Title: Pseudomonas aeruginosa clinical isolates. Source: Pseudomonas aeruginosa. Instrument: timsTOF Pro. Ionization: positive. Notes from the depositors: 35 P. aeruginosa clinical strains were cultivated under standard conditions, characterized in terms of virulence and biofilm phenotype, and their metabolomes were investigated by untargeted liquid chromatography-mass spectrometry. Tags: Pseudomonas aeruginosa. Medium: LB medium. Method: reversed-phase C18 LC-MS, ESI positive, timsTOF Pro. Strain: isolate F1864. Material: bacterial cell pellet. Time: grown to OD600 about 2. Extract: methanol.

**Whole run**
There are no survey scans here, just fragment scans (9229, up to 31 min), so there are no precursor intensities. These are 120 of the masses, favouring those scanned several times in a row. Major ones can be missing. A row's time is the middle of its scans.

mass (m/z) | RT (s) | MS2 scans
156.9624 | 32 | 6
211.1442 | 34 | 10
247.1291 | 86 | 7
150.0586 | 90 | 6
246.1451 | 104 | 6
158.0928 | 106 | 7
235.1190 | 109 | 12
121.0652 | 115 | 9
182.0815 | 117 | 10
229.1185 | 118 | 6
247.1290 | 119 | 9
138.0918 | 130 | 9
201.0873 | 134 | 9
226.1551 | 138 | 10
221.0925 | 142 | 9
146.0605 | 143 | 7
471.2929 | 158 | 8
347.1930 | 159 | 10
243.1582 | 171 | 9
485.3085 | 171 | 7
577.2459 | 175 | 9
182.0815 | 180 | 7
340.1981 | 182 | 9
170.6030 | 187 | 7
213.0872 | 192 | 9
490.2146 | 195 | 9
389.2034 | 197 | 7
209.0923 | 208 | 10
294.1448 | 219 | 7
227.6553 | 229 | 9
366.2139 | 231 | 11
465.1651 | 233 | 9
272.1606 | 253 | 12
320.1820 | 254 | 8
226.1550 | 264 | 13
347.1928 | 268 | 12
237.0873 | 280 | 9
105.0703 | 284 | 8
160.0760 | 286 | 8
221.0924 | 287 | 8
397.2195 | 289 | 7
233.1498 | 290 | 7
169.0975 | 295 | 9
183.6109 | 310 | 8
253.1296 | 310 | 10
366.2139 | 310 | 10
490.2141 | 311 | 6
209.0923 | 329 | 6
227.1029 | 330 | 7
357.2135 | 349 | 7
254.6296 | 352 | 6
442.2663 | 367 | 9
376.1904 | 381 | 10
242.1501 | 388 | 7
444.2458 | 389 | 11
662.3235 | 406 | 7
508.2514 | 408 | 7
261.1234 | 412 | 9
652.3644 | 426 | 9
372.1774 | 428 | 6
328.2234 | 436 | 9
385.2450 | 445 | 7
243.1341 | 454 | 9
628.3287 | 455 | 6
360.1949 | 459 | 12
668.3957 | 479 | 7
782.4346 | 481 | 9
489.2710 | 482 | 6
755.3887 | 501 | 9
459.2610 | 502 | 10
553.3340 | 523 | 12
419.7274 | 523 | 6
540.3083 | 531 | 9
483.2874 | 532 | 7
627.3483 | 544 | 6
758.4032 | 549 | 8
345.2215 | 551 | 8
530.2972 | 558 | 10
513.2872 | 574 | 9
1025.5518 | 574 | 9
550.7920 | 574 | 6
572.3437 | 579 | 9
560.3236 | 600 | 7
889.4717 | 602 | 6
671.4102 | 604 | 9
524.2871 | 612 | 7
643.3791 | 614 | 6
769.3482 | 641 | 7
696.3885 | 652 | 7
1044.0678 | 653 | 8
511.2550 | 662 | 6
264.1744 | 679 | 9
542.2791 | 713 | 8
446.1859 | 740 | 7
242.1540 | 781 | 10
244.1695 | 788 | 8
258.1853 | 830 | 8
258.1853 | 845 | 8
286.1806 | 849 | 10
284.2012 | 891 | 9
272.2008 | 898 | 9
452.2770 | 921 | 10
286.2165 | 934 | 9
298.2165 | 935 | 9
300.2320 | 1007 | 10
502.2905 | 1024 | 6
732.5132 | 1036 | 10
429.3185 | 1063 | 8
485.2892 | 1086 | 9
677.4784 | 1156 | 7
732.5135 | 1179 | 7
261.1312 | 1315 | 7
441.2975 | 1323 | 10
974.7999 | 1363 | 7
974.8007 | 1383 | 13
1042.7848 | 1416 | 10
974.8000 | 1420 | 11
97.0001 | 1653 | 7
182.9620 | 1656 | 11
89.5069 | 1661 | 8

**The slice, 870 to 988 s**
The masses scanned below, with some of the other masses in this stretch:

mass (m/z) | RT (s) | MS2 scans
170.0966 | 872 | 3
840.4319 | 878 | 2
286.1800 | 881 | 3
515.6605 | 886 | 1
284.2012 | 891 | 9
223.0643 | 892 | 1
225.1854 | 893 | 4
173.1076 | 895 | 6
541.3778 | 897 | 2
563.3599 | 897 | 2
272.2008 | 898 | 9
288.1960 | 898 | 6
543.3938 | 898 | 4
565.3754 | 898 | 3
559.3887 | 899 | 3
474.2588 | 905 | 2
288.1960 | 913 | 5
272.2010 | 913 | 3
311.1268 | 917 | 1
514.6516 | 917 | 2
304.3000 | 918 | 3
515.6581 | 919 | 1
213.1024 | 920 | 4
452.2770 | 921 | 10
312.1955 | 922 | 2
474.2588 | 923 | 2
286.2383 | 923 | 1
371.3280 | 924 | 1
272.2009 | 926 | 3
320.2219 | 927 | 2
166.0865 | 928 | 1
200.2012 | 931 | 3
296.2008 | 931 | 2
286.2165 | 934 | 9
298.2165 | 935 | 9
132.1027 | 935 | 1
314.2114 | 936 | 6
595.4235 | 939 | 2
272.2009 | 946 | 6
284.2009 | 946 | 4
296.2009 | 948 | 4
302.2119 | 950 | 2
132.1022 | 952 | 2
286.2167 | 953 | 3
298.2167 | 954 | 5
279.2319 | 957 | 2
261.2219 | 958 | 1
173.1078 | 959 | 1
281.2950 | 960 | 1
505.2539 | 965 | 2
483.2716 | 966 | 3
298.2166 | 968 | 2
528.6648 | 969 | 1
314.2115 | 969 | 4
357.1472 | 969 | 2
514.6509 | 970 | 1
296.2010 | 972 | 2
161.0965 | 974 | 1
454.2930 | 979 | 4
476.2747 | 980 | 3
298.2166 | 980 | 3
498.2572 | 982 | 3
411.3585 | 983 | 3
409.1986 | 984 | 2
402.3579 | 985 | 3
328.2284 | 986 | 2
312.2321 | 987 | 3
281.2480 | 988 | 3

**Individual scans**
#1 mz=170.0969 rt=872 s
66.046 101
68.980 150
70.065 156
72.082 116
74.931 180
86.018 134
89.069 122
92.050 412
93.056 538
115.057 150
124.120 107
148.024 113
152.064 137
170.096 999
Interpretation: Best ion formula, uncertain: C12H12N+.

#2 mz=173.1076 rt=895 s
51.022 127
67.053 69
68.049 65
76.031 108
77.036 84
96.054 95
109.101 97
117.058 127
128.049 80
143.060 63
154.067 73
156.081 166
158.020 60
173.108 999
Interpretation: The ion is C11H13N2+. Estimated probability 0.94.
Peak assignments:
- 51.022 = C4H3+
- 68.049 = C4H6N+
- 76.031 = C6H4+•
- 117.058 = C8H7N+•
- 128.049 = C9H6N+
- 143.060 = C9H7N2+
- 156.081 = C11H10N+
- 173.108 = C11H13N2+ precursor

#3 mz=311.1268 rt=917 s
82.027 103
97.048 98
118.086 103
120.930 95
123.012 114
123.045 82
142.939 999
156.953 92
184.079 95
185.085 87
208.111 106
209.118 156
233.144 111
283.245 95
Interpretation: By mass alone: 123.045 C7H7O2+, 118.086 C5H12NO2+.

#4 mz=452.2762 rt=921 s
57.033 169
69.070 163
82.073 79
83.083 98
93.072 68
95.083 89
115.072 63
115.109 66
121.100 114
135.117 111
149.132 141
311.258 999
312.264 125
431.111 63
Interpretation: LPE 16:1, C21H42NO7P, [M+H]+; lysophosphatidylethanolamine by its class-specific fragments.
Peak assignments:
- 69.070 = C5H9+
- 121.100 = C9H13+
- 135.117 = C10H15+
- 149.132 = C11H17+
- 311.258 = C19H35O3+

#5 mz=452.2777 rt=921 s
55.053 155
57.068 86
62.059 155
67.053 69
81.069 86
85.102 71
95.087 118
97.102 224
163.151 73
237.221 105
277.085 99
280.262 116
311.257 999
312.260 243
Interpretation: Lipid: LPE 16:1 (C21H42NO7P, [M+H]+).
Peak assignments:
- 55.053 = C4H7+
- 62.059 = C2H8NO+
- 81.069 = C6H9+
- 85.102 = C6H13+
- 95.087 = C7H11+
- 97.102 = C7H13+
- 237.221 = C16H29O+
- 311.257 = C19H35O3+

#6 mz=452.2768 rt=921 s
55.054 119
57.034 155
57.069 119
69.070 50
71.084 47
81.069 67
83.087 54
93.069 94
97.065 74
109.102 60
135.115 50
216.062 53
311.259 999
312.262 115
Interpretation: lysophosphatidylethanolamine; LPE 16:1; C21H42NO7P; [M+H]+.
Peak assignments:
- 55.054 = C4H7+
- 57.034 = C3H5O+
- 57.069 = C4H9+
- 69.070 = C5H9+
- 81.069 = C6H9+
- 97.065 = C6H9O+
- 109.102 = C8H13+
- 311.259 = C19H35O3+

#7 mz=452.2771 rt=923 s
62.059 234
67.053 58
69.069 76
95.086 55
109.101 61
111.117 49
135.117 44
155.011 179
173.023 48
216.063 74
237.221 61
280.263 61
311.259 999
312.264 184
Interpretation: LPE 16:1, C21H42NO7P, [M+H]+; lysophosphatidylethanolamine by its class-specific fragments.
Peak assignments:
- 62.059 = C2H8NO+
- 67.053 = C5H7+
- 69.069 = C5H9+
- 95.086 = C7H11+
- 109.101 = C8H13+
- 111.117 = C8H15+
- 135.117 = C10H15+
- 155.011 = C3H8O5P+
- 216.063 = C5H15NO6P+
- 237.221 = C16H29O+
- 280.263 = C18H34NO+
- 311.259 = C19H35O3+

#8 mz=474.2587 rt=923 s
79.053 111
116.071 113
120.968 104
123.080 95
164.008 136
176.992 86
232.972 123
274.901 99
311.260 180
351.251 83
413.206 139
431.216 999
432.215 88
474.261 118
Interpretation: Elutes with scan 4, and together they fit one molecule, C21H42NO7P, as [M+H]+ there and [M+Na]+ here. That would make the ion C21H42NNaO7P+.
Peak assignments:
- 116.071 = C5H10NO2+
- 120.968 = C2H2O4P+
- 123.080 = C8H11O+
- 164.008 = C2H8NNaO4P+
- 176.992 = C3H7NaO5P+
- 311.260 = C19H35O3+
- 351.251 = C19H36NaO4+
- 413.206 = C19H35NaO6P+
- 431.216 = C19H37NaO7P+
- 432.215 = C18H36NNaO7P+
- 474.261 = C21H42NNaO7P+ precursor

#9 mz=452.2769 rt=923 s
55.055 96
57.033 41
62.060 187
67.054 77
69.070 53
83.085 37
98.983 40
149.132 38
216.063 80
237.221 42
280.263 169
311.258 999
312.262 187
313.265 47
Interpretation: [M+H]+ of LPE 16:1, C21H42NO7P (rule-based lipid annotation).
Peak assignments:
- 55.055 = C4H7+
- 57.033 = C3H5O+
- 62.060 = C2H8NO+
- 67.054 = C5H7+
- 69.070 = C5H9+
- 98.983 = H4O4P+
- 216.063 = C5H15NO6P+
- 237.221 = C16H29O+
- 280.263 = C18H34NO+
- 311.258 = C19H35O3+

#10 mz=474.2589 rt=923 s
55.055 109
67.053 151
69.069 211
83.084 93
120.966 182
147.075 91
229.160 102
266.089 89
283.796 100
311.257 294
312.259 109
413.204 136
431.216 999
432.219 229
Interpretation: Comes out with scan 4, and together they fit one molecule, C21H42NO7P, as [M+H]+ there and [M+Na]+ here. That would make the ion C21H42NNaO7P+.
Peak assignments:
- 55.055 = C4H7+
- 69.069 = C5H9+
- 229.160 = C16H21O+
- 311.257 = C17H36NaO3+
- 431.216 = C19H37NaO7P+

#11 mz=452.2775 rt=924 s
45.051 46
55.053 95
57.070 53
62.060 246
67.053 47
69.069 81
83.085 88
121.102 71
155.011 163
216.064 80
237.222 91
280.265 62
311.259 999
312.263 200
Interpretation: [M+H]+ of LPE 16:1, C21H42NO7P (rule-based lipid annotation).
Peak assignments:
- 57.070 = C4H9+
- 62.060 = C2H8NO+
- 69.069 = C5H9+
- 83.085 = C6H11+
- 121.102 = C9H13+
- 155.011 = C3H8O5P+
- 216.064 = C5H15NO6P+
- 237.222 = C16H29O+
- 280.265 = C18H34NO+
- 311.259 = C19H35O3+

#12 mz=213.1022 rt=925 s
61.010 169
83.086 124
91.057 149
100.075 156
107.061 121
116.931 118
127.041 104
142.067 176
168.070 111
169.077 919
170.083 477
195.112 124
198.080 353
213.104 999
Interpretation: C13H13N2O+; most likely C13H12N2O as [M+H]+. No structure assigned. Estimated probability 0.93.
Peak assignments:
- 107.061 = C6H7N2+
- 169.077 = C11H9N2+
- 170.083 = C11H10N2+•
- 198.080 = C12H10N2O+•
- 213.104 = C13H13N2O+ precursor
Ranked candidates for C13H12N2O [M+H]+:
- 6-Methoxyharman, COc1ccc2[nH]c3c(C)nccc3c2c1, p=0.38
- Harmine, COc1ccc2c(c1)[nH]c1c(C)nccc12, p=0.18
- not listed, p=0.44

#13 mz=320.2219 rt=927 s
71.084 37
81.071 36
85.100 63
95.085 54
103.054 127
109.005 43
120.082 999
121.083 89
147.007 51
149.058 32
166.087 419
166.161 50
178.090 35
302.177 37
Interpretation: Neutral formula C19H29NO3 ([M+H]+); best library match Phe-C10:0, SMILES CCCCCCCCCC(=O)NC(Cc1ccccc1)C(=O)O.
Peak assignments:
- 81.071 = C6H9+
- 95.085 = C7H11+
- 103.054 = C8H7+
- 120.082 = C8H10N+ phenylalanine immonium
- 166.087 = C9H12NO2+

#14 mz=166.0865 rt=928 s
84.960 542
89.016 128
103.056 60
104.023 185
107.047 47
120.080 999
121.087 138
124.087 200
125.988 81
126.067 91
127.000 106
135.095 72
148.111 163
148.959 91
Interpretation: The ion is C9H12NO2+. Possibly formed in the source. Much of the strong signal is not assigned to this ion.

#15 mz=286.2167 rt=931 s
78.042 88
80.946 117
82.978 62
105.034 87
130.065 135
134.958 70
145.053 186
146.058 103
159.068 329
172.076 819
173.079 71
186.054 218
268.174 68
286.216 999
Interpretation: C19H28NO+; most likely C19H27NO as [M+H]+. No structure assigned. Estimated probability 0.98. Likely class: Quinolines and derivatives.
Peak assignments:
- 105.034 = C7H5O+
- 130.065 = C9H8N+
- 145.053 = C9H7NO+•
- 159.068 = C10H9NO+•
- 172.076 = C11H10NO+
- 286.216 = C19H28NO+ precursor
Ranked candidates for C19H27NO [M+H]+:
- 2-Decyl-1H-quinolin-4-one, CCCCCCCCCCc1cc(=O)c2ccccc2[nH]1, p=0.38
- not listed, p=0.62

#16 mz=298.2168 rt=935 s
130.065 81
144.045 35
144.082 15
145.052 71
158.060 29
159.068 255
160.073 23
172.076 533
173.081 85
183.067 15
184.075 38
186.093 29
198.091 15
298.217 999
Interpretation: C20H28NO+; most likely C20H27NO as [M+H]+. No structure assigned. Estimated probability 0.99. Likely class: Quinolines and derivatives.
Peak assignments:
- 130.065 = C9H8N+
- 144.045 = C9H6NO+
- 145.052 = C9H7NO+•
- 158.060 = C10H8NO+
- 159.068 = C10H9NO+•
- 172.076 = C11H10NO+
- 298.217 = C20H28NO+ precursor
Ranked candidates for C20H27NO [M+H]+:
- 2-[(Z)-undec-4-enyl]-1H-quinolin-4-one, CCCCCCC=CCCCc1cc(=O)c2ccccc2[nH]1, p=0.22
- not listed, p=0.78

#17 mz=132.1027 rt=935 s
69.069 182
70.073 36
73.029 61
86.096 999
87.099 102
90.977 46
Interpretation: C6H14NO2+; most likely C6H13NO2 as [M+H]+. No structure assigned. Estimated probability 0.93. Likely class: Carboxylic acids and derivatives.
Peak assignments:
- 69.069 = C5H9+
- 73.029 = C3H5O2+
- 86.096 = C5H12N+
Ranked candidates for C6H13NO2 [M+H]+:
- Leucine, CC(C)CC(N)C(=O)O, p=0.30
- Isoleucine, CCC(C)C(N)C(=O)O, p=0.05
- not listed, p=0.65

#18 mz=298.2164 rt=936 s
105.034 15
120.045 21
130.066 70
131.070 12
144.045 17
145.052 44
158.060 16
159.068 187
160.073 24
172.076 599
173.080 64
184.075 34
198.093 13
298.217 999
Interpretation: The ion is C20H28NO+. Estimated probability 1.00. Likely class: Quinolines and derivatives.
Peak assignments:
- 130.066 = C9H8N+
- 159.068 = C10H9NO+•
- 172.076 = C11H10NO+
- 184.075 = C12H10NO+
- 298.217 = C20H28NO+ precursor

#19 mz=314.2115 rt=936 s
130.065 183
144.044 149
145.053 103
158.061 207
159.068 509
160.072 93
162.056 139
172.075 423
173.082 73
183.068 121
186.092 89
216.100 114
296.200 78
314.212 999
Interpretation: C20H28NO2+; most likely C20H27NO2 as [M+H]+. No structure assigned. Estimated probability 0.92. Likely class: Quinolines and derivatives.
Peak assignments:
- 130.065 = C9H8N+
- 144.044 = C9H6NO+
- 145.053 = C9H7NO+•
- 158.061 = C10H8NO+
- 159.068 = C10H9NO+•
- 172.075 = C11H10NO+
- 183.068 = C12H9NO+•
- 186.092 = C12H12NO+
- 296.200 = C20H26NO+
- 314.212 = C20H28NO2+ precursor
Ranked candidates for C20H27NO2 [M+H]+:
- CCCCCCCCCC=Cc1cc(=O)c2ccccc2n1O (in silico), p=0.13
- not listed, p=0.87

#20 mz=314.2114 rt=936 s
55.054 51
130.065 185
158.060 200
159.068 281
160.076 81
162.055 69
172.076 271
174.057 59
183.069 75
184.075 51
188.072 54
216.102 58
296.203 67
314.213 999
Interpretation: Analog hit: a known compound | CCCCCC=CCc1c(C)c(O)c2ccccc2[n+]1[O-] | [M+H]+ | delta +28.0313 | +C2H4. So [M+H]+ of C20H27NO2. The scaffold is a hypothesis.
Peak assignments:
- 130.065 = C9H8N+
- 158.060 = C10H8NO+
- 159.068 = C10H9NO+•
- 160.076 = C10H10NO+
- 162.055 = C9H8NO2+
- 172.076 = C11H10NO+
- 183.069 = C12H9NO+•
- 184.075 = C12H10NO+
- 188.072 = C11H10NO2+
- 216.102 = C13H14NO2+
- 296.203 = C20H26NO+
- 314.213 = C20H28NO2+ precursor

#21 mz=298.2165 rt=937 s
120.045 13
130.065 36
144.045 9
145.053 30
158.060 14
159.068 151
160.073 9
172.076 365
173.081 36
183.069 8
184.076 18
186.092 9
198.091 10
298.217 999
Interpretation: Level 3: C20H27NO | [M+H]+ | O=c1cc(CC=CCCCCCCCC)[nH]c2ccccc12 or isomer Chain, branch and double-bond positions are not determined.
Peak assignments:
- 130.065 = C9H8N+
- 158.060 = C10H8NO+
- 159.068 = C10H9NO+•
- 172.076 = C11H10NO+
- 184.076 = C12H10NO+
- 186.092 = C12H12NO+
- 198.091 = C13H12NO+
- 298.217 = C20H28NO+ precursor

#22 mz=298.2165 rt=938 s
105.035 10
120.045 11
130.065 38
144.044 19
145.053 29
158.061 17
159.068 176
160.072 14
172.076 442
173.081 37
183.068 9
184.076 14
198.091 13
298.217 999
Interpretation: The ion is C20H28NO+. Estimated probability 1.00. Likely class: Quinolines and derivatives.
Peak assignments:
- 130.065 = C9H8N+
- 144.044 = C9H6NO+
- 159.068 = C10H9NO+•
- 172.076 = C11H10NO+
- 298.217 = C20H28NO+ precursor

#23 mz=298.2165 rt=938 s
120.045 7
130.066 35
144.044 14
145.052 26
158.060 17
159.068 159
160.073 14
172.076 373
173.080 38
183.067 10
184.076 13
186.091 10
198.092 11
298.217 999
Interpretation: Level 3: C20H27NO | [M+H]+ | CCCCCCCCC=CCc1cc(=O)c2ccccc2[nH]1 or isomer Chain, branch and double-bond positions are not determined.
Peak assignments:
- 130.066 = C9H8N+
- 158.060 = C10H8NO+
- 159.068 = C10H9NO+•
- 172.076 = C11H10NO+
- 184.076 = C12H10NO+
- 186.091 = C12H12NO+
- 198.092 = C13H12NO+
- 298.217 = C20H28NO+ precursor

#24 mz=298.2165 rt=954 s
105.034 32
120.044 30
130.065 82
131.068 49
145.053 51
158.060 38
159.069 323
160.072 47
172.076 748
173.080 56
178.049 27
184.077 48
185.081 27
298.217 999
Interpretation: C20H28NO+; most likely C20H27NO as [M+H]+. No structure assigned. Estimated probability 0.95. Likely class: Quinolines and derivatives.
Peak assignments:
- 105.034 = C7H5O+
- 130.065 = C9H8N+
- 158.060 = C10H8NO+
- 159.069 = C10H9NO+•
- 172.076 = C11H10NO+
- 184.077 = C12H10NO+
- 298.217 = C20H28NO+ precursor
Ranked candidates for C20H27NO [M+H]+:
- 2-[(Z)-undec-4-enyl]-1H-quinolin-4-one, CCCCCCC=CCCCc1cc(=O)c2ccccc2[nH]1, p=0.22
- not listed, p=0.78

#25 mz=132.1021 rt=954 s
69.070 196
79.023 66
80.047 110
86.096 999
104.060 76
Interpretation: C6H14NO2+; most likely C6H13NO2 as [M+H]+. No structure assigned. Estimated probability 0.98. Likely class: Carboxylic acids and derivatives.
Peak assignments:
- 69.070 = C5H9+
- 86.096 = C5H12N+
Ranked candidates for C6H13NO2 [M+H]+:
- Isoleucine, CCC(C)C(N)C(=O)O, p=0.37
- Leucine, CC(C)CC(N)C(=O)O, p=0.11
- Norleucine, CCCCC(N)C(=O)O, p=0.07
- not listed, p=0.45

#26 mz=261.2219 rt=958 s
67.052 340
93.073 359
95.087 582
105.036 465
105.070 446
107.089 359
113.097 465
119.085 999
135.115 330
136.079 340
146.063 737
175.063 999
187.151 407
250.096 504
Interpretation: Best ion formula, uncertain: C18H29O+. Much of the strong signal is not assigned to this ion.

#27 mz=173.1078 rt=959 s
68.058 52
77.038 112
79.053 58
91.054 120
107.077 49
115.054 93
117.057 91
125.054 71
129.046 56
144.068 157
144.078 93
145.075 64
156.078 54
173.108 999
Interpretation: The ion is C11H13N2+. Estimated probability 0.98.
Peak assignments:
- 77.038 = C6H5+
- 79.053 = C6H7+
- 91.054 = C7H7+
- 115.054 = C9H7+
- 117.057 = C8H7N+•
- 129.046 = C8H5N2+
- 144.068 = C9H8N2+•
- 173.108 = C11H13N2+ precursor

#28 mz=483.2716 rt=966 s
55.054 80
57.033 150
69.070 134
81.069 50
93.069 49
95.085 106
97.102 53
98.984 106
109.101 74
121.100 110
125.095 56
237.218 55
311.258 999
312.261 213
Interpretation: C22H44O9P+; most likely C22H43O9P as [M+H]+. No structure assigned. Estimated probability 0.93. Likely class: Glycerophospholipids.
Peak assignments:
- 55.054 = C4H7+
- 57.033 = C3H5O+
- 69.070 = C5H9+
- 81.069 = C6H9+
- 95.085 = C7H11+
- 97.102 = C7H13+
- 98.984 = H4O4P+
- 109.101 = C8H13+
- 311.258 = C19H35O3+

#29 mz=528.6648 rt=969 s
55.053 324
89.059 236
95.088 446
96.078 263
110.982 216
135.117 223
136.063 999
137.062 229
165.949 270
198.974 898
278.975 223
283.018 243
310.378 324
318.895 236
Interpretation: By mass alone: 135.117 C10H15+, 89.059 C4H9O2+. Often a marker: 89.059 (polyethylene glycol unit); isomers are possible.

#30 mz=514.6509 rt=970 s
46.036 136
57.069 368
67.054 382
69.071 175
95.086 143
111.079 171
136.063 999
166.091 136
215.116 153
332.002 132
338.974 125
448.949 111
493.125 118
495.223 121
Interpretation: By mass alone: 95.086 C7H11+, 67.054 C5H7+.

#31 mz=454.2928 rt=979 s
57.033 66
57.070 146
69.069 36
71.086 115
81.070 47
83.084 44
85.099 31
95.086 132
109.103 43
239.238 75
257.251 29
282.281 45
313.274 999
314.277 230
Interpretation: LPE 16:0, C21H44NO7P, [M+H]+; lysophosphatidylethanolamine by its class-specific fragments.
Peak assignments:
- 57.033 = C3H5O+
- 57.070 = C4H9+
- 71.086 = C5H11+
- 81.070 = C6H9+
- 95.086 = C7H11+
- 239.238 = C16H31O+
- 282.281 = C18H36NO+
- 313.274 = C19H37O3+

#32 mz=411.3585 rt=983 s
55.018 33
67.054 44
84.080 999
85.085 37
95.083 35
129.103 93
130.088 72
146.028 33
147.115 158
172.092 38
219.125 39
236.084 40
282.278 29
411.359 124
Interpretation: C24H47N2O3+; most likely C24H46N2O3 as [M+H]+. No structure assigned. A better scan would help confirm this. Estimated probability 0.79.
Peak assignments:
- 67.054 = C5H7+
- 84.080 = C5H10N+
- 129.103 = C6H13N2O+
- 411.359 = C24H47N2O3+ precursor

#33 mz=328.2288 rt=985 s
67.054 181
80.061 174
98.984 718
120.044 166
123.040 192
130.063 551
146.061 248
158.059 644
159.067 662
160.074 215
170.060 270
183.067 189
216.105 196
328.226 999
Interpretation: Best ion formula, uncertain: C21H30NO2+. A better scan would help confirm this.

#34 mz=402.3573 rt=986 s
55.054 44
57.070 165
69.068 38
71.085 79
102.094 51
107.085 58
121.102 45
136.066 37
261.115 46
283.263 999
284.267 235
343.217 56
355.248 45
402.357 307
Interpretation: Best ion formula, uncertain: C23H48NO4+. A better scan would help confirm this. Estimated probability 0.80.
Peak assignments:
- 55.054 = C4H7+
- 57.070 = C4H9+
- 71.085 = C5H11+
- 107.085 = C8H11+
- 121.102 = C9H13+
- 283.263 = C18H35O2+
- 402.357 = C23H48NO4+ precursor

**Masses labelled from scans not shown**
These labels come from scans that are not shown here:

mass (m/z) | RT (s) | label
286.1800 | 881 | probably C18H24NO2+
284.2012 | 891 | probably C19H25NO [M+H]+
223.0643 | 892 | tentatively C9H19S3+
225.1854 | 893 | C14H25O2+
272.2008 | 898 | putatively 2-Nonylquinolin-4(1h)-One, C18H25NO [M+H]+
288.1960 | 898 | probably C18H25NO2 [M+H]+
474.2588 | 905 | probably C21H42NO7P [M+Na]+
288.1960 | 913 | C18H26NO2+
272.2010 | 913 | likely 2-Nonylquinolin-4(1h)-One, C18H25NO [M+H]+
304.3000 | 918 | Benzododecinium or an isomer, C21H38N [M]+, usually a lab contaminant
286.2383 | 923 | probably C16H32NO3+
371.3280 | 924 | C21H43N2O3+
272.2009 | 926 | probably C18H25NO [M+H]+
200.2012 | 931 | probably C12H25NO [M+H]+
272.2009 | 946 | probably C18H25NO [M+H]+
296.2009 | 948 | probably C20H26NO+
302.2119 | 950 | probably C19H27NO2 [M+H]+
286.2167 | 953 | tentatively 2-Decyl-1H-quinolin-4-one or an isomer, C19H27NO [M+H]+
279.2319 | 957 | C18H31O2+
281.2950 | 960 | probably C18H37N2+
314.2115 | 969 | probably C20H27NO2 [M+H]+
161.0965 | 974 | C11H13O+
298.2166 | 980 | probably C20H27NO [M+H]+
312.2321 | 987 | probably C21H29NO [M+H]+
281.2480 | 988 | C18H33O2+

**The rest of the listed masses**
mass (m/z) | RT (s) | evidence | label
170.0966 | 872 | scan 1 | tentatively C12H12N+
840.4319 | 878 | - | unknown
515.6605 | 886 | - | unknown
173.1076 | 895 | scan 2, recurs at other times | C11H13N2+ (perhaps background, or a peak's tail)
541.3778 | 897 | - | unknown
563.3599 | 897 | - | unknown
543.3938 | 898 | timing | probably [2M+H]+ of the molecule that gives 272.2008 (putatively 2-Nonylquinolin-4(1h)-One)
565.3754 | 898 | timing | probably [2M+Na]+ of the molecule that gives 272.2008 (putatively 2-Nonylquinolin-4(1h)-One)
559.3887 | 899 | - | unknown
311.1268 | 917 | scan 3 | unknown
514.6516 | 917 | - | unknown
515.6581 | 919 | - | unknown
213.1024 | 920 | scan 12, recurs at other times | probably C13H12N2O [M+H]+ (perhaps background, or a peak's tail)
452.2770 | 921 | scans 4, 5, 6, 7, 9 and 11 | LPE 16:1, C21H42NO7P [M+H]+
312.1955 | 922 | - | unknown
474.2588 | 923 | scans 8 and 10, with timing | probably [M+Na]+ of the molecule that gives 452.2770 (LPE 16:1)
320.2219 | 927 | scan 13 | putatively Phe-C10:0, C19H29NO3 [M+H]+
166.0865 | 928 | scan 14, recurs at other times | probably C9H12NO2+ (the spectrum may be mixed) (perhaps background, or a peak's tail)
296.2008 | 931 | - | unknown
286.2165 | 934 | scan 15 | probably C19H27NO [M+H]+
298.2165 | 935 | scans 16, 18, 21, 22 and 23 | tentatively CCCCCCCCC=CCc1cc(=O)c2ccccc2[nH]1 or an isomer, C20H27NO [M+H]+
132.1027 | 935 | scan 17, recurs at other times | probably C6H13NO2 [M+H]+ (perhaps background, or a peak's tail)
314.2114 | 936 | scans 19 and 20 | probably C20H27NO2 [M+H]+
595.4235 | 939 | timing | probably [2M+H]+ of the molecule that gives 298.2165 (tentatively CCCCCCCCC=CCc1cc(=O)c2ccccc2[nH]1 or an isomer)
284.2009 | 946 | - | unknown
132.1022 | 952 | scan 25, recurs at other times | probably C6H13NO2 [M+H]+ (perhaps background, or a peak's tail)
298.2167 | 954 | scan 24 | probably C20H27NO [M+H]+
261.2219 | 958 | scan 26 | tentatively C18H29O+ (the spectrum may be mixed)
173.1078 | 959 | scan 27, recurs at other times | C11H13N2+ (perhaps background, or a peak's tail)
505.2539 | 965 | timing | probably [M+Na]+ of the molecule that gives 483.2716 (C22H43O9P)
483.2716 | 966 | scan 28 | probably C22H43O9P [M+H]+
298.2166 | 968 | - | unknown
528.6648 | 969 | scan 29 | unknown
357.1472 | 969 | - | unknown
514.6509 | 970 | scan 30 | unknown
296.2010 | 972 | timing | probably [M+H-H2O]+ of the molecule that gives 314.2115 (C20H27NO2)
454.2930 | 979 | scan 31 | LPE 16:0, C21H44NO7P [M+H]+
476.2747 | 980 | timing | probably [M+Na]+ of the molecule that gives 454.2930 (LPE 16:0)
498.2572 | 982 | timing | probably [M+2Na-H]+ of the molecule that gives 454.2930 (LPE 16:0)
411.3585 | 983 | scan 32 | probably C24H46N2O3 [M+H]+
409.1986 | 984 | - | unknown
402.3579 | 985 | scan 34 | tentatively C23H48NO4+
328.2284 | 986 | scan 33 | tentatively C21H30NO2+

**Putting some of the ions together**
- At 898 s, 3 masses probably come from one molecule, putatively 2-Nonylquinolin-4(1h)-One (C18H25NO): 272.2008 [M+H]+, 543.3938 [2M+H]+ and 565.3754 [2M+Na]+.
- At 921 s, 2 masses probably come from one molecule, LPE 16:1 (C21H42NO7P): 452.2770 [M+H]+ and 474.2588 [M+Na]+.
- At 935 s, 2 masses probably come from one molecule, tentatively CCCCCCCCC=CCc1cc(=O)c2ccccc2[nH]1 or an isomer (C20H27NO): 298.2165 [M+H]+ and 595.4235 [2M+H]+.
- At 966 s, 2 masses probably come from one molecule, C22H43O9P: 483.2716 [M+H]+ and 505.2539 [M+Na]+.
- At 969 s, 2 masses probably come from one molecule, C20H27NO2: 314.2115 [M+H]+ and 296.2010 [M+H-H2O]+.
- At 979 s, 3 masses probably come from one molecule, LPE 16:0 (C21H44NO7P): 454.2930 [M+H]+, 476.2747 [M+Na]+ and 498.2572 [M+2Na-H]+.